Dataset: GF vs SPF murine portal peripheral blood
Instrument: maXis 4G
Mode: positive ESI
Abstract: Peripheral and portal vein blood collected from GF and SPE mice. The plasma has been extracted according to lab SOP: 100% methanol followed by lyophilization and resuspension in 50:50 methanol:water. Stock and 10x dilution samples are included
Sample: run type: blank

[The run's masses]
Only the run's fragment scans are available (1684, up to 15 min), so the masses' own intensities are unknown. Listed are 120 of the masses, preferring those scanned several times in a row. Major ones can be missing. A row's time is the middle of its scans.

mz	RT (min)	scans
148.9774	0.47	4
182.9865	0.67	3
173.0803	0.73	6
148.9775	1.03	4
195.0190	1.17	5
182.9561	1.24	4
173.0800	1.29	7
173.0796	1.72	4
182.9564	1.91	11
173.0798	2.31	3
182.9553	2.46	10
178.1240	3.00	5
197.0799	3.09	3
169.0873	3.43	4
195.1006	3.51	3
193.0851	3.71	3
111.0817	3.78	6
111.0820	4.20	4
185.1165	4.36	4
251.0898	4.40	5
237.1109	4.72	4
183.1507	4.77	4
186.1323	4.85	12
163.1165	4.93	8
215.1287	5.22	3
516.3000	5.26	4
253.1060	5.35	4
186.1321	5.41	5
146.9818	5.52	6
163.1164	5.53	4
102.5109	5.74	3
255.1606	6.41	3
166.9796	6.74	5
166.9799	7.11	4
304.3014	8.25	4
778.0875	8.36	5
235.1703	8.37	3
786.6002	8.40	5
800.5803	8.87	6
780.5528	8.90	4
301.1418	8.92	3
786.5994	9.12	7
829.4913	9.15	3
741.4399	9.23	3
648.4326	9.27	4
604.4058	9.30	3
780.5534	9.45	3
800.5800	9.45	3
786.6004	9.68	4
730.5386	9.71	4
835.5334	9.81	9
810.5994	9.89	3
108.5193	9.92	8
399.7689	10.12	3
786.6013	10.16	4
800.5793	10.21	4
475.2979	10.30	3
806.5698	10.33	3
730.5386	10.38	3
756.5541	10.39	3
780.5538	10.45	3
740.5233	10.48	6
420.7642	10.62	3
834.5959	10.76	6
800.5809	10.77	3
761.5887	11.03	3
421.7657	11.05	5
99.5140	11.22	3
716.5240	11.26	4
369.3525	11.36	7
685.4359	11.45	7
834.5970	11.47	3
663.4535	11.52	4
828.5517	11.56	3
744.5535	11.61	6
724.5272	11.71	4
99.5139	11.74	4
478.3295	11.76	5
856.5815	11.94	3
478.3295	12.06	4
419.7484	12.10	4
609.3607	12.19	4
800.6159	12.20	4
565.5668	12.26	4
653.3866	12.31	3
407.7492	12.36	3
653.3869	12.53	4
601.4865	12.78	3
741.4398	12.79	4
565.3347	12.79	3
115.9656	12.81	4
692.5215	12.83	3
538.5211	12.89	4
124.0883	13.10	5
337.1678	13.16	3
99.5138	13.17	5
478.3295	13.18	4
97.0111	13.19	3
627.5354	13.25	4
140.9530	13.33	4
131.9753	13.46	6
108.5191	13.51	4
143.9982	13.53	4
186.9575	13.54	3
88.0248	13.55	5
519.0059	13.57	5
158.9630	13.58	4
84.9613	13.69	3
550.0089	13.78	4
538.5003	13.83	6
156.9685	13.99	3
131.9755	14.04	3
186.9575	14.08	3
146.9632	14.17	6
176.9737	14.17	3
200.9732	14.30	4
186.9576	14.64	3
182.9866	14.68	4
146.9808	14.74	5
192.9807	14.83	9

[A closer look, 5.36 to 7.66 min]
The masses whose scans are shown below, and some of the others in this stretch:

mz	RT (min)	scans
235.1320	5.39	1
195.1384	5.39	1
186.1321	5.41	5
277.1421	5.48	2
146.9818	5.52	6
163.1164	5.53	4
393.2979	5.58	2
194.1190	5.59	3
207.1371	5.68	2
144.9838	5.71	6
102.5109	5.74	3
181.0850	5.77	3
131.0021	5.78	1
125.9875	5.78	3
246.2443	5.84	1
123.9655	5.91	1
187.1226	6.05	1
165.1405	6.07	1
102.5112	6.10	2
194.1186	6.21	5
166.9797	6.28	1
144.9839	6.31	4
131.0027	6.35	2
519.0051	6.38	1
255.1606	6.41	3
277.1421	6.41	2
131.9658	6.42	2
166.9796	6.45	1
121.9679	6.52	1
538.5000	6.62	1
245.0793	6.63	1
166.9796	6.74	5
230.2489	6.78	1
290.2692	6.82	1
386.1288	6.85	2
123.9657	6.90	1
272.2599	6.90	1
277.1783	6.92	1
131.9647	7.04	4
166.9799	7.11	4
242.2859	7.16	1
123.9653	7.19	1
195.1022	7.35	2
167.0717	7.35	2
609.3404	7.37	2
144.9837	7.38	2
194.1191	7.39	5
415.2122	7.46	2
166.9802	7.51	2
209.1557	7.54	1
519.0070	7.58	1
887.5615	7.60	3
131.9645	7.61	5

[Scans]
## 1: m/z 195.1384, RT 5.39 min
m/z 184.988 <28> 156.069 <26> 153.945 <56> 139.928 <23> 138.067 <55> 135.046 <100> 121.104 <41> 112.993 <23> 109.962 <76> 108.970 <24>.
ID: Ion formula probably C12H19O2+. Another ion of the same compound would help confirm this. Much of the strong signal is not assigned to this ion.

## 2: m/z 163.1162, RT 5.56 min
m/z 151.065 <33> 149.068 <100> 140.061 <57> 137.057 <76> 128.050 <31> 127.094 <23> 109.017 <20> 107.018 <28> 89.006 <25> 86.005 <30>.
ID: Unknown.

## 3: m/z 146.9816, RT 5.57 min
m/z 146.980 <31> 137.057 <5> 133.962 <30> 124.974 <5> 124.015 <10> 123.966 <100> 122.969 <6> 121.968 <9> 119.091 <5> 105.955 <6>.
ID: Reads as inorganic or metal-containing ion.

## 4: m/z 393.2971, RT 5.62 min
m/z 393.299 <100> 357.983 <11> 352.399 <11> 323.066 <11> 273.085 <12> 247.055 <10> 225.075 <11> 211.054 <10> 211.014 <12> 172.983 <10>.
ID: Ion formula probably C22H42NaO4+. Another ion of the same compound would help confirm this.

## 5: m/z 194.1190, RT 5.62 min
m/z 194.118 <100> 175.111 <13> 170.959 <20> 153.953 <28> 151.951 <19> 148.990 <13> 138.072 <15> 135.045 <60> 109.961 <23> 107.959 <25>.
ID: Reads as inorganic or metal-containing ion. This scan alone may not settle the call.

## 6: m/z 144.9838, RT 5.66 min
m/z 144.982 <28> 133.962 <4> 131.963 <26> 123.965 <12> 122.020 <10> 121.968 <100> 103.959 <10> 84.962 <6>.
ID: Reads as chromium adduct ion (CrC2H7NO3+). This scan alone may not settle the call.

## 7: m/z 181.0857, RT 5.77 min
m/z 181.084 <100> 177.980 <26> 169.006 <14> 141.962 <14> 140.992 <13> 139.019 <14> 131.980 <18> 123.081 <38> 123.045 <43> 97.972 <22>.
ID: No confident match or formula.

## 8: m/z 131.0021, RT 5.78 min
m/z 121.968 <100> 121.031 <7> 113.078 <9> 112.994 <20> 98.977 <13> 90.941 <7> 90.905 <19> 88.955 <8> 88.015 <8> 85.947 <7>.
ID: Reads as inorganic or metal-containing ion.

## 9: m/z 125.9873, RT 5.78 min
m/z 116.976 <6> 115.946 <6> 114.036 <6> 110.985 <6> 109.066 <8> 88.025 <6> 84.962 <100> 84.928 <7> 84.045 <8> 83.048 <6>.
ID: Reads as inorganic or metal-containing ion. This scan alone may not settle the call.

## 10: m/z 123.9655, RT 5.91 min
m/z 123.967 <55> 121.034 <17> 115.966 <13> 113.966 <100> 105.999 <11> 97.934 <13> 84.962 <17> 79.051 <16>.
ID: Reads as inorganic or metal-containing ion.

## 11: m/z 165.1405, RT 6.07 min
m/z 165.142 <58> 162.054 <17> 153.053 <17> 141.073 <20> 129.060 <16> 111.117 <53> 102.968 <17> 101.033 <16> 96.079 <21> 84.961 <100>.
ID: No annotation.

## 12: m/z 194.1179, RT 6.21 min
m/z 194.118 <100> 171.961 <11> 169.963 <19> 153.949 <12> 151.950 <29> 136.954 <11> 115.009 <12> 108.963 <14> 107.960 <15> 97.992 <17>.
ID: Ion formula probably C11H16NO2+. Much of the strong signal is not assigned to this ion.

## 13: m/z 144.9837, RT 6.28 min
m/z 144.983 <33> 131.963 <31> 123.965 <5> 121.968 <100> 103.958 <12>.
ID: Reads as chromium adduct ion (CrC2H7NO3+). This scan alone may not settle the call.

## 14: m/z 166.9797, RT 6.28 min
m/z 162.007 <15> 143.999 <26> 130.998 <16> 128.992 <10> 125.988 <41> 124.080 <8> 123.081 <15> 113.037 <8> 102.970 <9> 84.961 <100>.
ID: Reads as iron adduct ion (FeC6H7O2+). This scan alone may not settle the call.

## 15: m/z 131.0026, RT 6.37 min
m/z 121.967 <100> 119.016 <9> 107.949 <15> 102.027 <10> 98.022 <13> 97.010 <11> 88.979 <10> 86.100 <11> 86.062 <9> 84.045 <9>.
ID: Reads as inorganic or metal-containing ion. This scan alone may not settle the call.

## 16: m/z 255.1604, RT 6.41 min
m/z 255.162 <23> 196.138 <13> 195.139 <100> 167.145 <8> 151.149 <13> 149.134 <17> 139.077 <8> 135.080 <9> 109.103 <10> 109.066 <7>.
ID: Likely formula C14H22O4 ([M+H]+, ion C14H23O4+). This scan alone may not settle the call.
Assigned peaks: 109.066: C7H9O+; 139.077: C8H11O2+; 149.134: C11H17+; 151.149: C11H19+; 167.145: C11H19O+; 195.139: C12H19O2+; 255.162: C14H23O4+ precursor

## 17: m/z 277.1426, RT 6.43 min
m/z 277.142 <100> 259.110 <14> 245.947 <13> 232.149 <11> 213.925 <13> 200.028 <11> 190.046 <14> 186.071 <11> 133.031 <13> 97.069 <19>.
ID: Appears at about the same time as scan 16, and the two masses fit one molecule, C14H22O4, as [M+H]+ there and [M+Na]+ here. The ion is then C14H22NaO4+.

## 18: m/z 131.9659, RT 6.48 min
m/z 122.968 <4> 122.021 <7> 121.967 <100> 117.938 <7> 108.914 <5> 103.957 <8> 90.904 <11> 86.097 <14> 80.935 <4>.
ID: Reads as inorganic or metal-containing ion.

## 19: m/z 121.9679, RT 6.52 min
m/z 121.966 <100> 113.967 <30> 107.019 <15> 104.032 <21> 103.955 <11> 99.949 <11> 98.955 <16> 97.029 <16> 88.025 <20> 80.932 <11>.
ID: Reads as inorganic or metal-containing ion. This scan alone may not settle the call.

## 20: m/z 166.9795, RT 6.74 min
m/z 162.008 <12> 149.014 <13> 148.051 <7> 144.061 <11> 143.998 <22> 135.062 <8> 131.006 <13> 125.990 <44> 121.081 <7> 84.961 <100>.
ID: Reads as iron adduct ion (FeC6H7O2+).

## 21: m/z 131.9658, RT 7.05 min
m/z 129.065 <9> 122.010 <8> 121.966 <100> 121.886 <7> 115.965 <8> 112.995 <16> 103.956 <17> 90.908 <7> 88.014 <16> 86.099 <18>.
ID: Reads as inorganic or metal-containing ion.

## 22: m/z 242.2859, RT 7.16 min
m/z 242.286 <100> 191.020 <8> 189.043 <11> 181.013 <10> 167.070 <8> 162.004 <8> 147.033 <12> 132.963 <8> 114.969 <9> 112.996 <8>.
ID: Ion formula probably C16H36N+. This scan alone may not settle the call.

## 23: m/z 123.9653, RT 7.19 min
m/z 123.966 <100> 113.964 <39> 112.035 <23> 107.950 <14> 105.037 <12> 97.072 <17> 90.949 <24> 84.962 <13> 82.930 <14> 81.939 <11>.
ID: Reads as inorganic or metal-containing ion.

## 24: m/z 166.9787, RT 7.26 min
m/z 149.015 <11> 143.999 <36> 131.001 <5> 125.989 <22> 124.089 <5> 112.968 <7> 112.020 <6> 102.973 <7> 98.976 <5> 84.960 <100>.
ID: Reads as iron adduct ion (FeC6H7O2+).

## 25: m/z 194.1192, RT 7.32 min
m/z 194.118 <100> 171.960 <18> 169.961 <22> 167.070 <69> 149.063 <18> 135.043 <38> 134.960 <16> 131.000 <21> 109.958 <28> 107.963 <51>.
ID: Neutral losses: C2H7N to 149.063.

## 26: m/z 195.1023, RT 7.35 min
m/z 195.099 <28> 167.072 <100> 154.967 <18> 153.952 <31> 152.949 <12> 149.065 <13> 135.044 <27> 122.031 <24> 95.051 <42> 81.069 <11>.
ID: Likely formula C11H14O3 ([M+H]+, ion C11H15O3+).

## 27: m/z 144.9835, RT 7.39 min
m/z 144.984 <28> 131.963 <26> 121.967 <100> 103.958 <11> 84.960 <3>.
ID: Ion formula probably C5H2N2NaS+. This spectrum alone may not be enough to confirm it. Much of the strong signal is not assigned to this ion.

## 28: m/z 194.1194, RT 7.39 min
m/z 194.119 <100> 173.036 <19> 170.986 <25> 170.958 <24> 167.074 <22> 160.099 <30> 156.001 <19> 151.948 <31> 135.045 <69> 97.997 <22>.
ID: Not annotated.

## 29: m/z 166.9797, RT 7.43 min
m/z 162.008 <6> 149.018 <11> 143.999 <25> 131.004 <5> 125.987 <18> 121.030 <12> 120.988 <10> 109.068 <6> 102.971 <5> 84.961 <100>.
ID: Reads as inorganic or metal-containing ion.

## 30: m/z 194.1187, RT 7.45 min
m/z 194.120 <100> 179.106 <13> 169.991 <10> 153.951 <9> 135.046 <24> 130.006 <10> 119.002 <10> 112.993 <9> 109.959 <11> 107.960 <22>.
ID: Ion formula probably C11H16NO2+. This scan alone may not settle the call.

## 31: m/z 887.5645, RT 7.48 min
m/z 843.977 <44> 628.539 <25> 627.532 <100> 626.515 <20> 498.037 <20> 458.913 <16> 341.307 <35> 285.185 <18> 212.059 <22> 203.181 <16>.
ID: Probably PI 38:4, C47H83O13P, as [M+H]+.

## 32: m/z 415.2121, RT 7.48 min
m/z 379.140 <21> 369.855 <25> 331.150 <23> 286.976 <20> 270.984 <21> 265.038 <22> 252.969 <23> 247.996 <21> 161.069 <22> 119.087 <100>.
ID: Ion formula probably C24H31O6+. Much of the strong signal is not assigned to this ion.

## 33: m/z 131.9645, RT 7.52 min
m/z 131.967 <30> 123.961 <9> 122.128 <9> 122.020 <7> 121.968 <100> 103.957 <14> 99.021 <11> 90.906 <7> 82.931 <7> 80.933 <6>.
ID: Reads as inorganic or metal-containing ion. This scan alone may not settle the call.

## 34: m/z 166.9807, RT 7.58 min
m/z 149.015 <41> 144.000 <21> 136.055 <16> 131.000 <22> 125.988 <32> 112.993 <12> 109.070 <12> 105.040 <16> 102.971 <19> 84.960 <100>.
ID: Reads as iron adduct ion (FeC6H7O2+).

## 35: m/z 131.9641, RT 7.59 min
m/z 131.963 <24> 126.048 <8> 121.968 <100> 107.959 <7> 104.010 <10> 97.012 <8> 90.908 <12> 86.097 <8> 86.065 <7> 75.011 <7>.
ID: Reads as inorganic or metal-containing ion. This scan alone may not settle the call.

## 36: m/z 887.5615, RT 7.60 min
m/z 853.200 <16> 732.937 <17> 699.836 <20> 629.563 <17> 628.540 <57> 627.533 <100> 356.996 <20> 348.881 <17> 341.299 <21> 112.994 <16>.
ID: Ion formula probably C47H84O13P+. This scan alone may not settle the call.

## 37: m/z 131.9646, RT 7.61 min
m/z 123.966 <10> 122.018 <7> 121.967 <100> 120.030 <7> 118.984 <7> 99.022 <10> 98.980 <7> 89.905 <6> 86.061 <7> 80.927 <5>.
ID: Reads as inorganic or metal-containing ion. This scan alone may not settle the call.

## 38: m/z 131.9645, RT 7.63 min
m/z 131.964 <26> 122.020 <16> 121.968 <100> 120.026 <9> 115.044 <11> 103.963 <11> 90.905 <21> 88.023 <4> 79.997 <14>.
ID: Reads as inorganic or metal-containing ion. This scan alone may not settle the call.

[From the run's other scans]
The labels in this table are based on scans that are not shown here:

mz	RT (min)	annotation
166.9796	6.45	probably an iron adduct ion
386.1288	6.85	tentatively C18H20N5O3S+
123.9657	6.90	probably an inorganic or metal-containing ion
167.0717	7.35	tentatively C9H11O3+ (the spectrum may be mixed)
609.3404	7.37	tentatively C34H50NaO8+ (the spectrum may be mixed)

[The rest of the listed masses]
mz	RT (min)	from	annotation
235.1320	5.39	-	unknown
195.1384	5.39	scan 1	tentatively C12H19O2+ (the spectrum may be mixed)
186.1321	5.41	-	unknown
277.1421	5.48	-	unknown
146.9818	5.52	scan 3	probably an inorganic or metal-containing ion
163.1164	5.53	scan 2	unknown
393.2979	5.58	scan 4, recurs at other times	tentatively C22H42NaO4+ (perhaps background, or a peak's tail)
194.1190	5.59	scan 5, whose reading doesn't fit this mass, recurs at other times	unknown (perhaps background, or a peak's tail)
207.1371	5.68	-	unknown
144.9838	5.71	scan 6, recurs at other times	probably a chromium adduct ion (perhaps background, or a peak's tail)
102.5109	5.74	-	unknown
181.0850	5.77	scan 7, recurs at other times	unknown (perhaps background, or a peak's tail)
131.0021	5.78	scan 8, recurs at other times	probably an inorganic or metal-containing ion (perhaps background, or a peak's tail)
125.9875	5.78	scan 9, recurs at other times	probably an inorganic or metal-containing ion (perhaps background, or a peak's tail)
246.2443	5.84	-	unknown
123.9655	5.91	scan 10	probably an inorganic or metal-containing ion
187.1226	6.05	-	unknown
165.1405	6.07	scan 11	unknown
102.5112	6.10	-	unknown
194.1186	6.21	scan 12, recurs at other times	tentatively C11H16NO2+ (the spectrum may be mixed) (perhaps background, or a peak's tail)
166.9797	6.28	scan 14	probably an iron adduct ion
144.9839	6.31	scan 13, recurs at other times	probably a chromium adduct ion (perhaps background, or a peak's tail)
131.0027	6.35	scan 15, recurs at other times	probably an inorganic or metal-containing ion (perhaps background, or a peak's tail)
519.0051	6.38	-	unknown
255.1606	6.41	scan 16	probably C14H22O4 [M+H]+
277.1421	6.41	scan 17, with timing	probably [M+Na]+ of the molecule that gives 255.1606 (C14H22O4)
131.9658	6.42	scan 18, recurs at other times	probably an inorganic or metal-containing ion (perhaps background, or a peak's tail)
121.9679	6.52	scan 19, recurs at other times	probably an inorganic or metal-containing ion (perhaps background, or a peak's tail)
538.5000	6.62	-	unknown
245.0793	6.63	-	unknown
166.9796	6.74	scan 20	probably an iron adduct ion
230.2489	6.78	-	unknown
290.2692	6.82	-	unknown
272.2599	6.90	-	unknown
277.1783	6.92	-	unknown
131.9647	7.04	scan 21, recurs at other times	probably an inorganic or metal-containing ion (perhaps background, or a peak's tail)
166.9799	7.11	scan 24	probably an iron adduct ion
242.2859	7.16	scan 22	tentatively C16H36N+
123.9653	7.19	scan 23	probably an inorganic or metal-containing ion
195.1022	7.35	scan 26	probably C11H14O3 [M+H]+
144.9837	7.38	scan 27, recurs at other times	tentatively C5H2N2NaS+ (the spectrum may be mixed) (perhaps background, or a peak's tail)
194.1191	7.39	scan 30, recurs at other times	tentatively C11H16NO2+ (perhaps background, or a peak's tail)
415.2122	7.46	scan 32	tentatively C24H31O6+ (the spectrum may be mixed)
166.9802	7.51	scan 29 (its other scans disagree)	probably an inorganic or metal-containing ion
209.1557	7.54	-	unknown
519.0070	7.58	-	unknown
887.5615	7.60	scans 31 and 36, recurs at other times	likely PI 38:4, C47H83O13P [M+H]+ (perhaps background, or a peak's tail)
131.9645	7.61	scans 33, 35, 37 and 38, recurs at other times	probably an inorganic or metal-containing ion (perhaps background, or a peak's tail)

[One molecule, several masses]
- At 6.41 min, 2 masses probably come from one molecule, C14H22O4: 255.1606 [M+H]+ and 277.1421 [M+Na]+.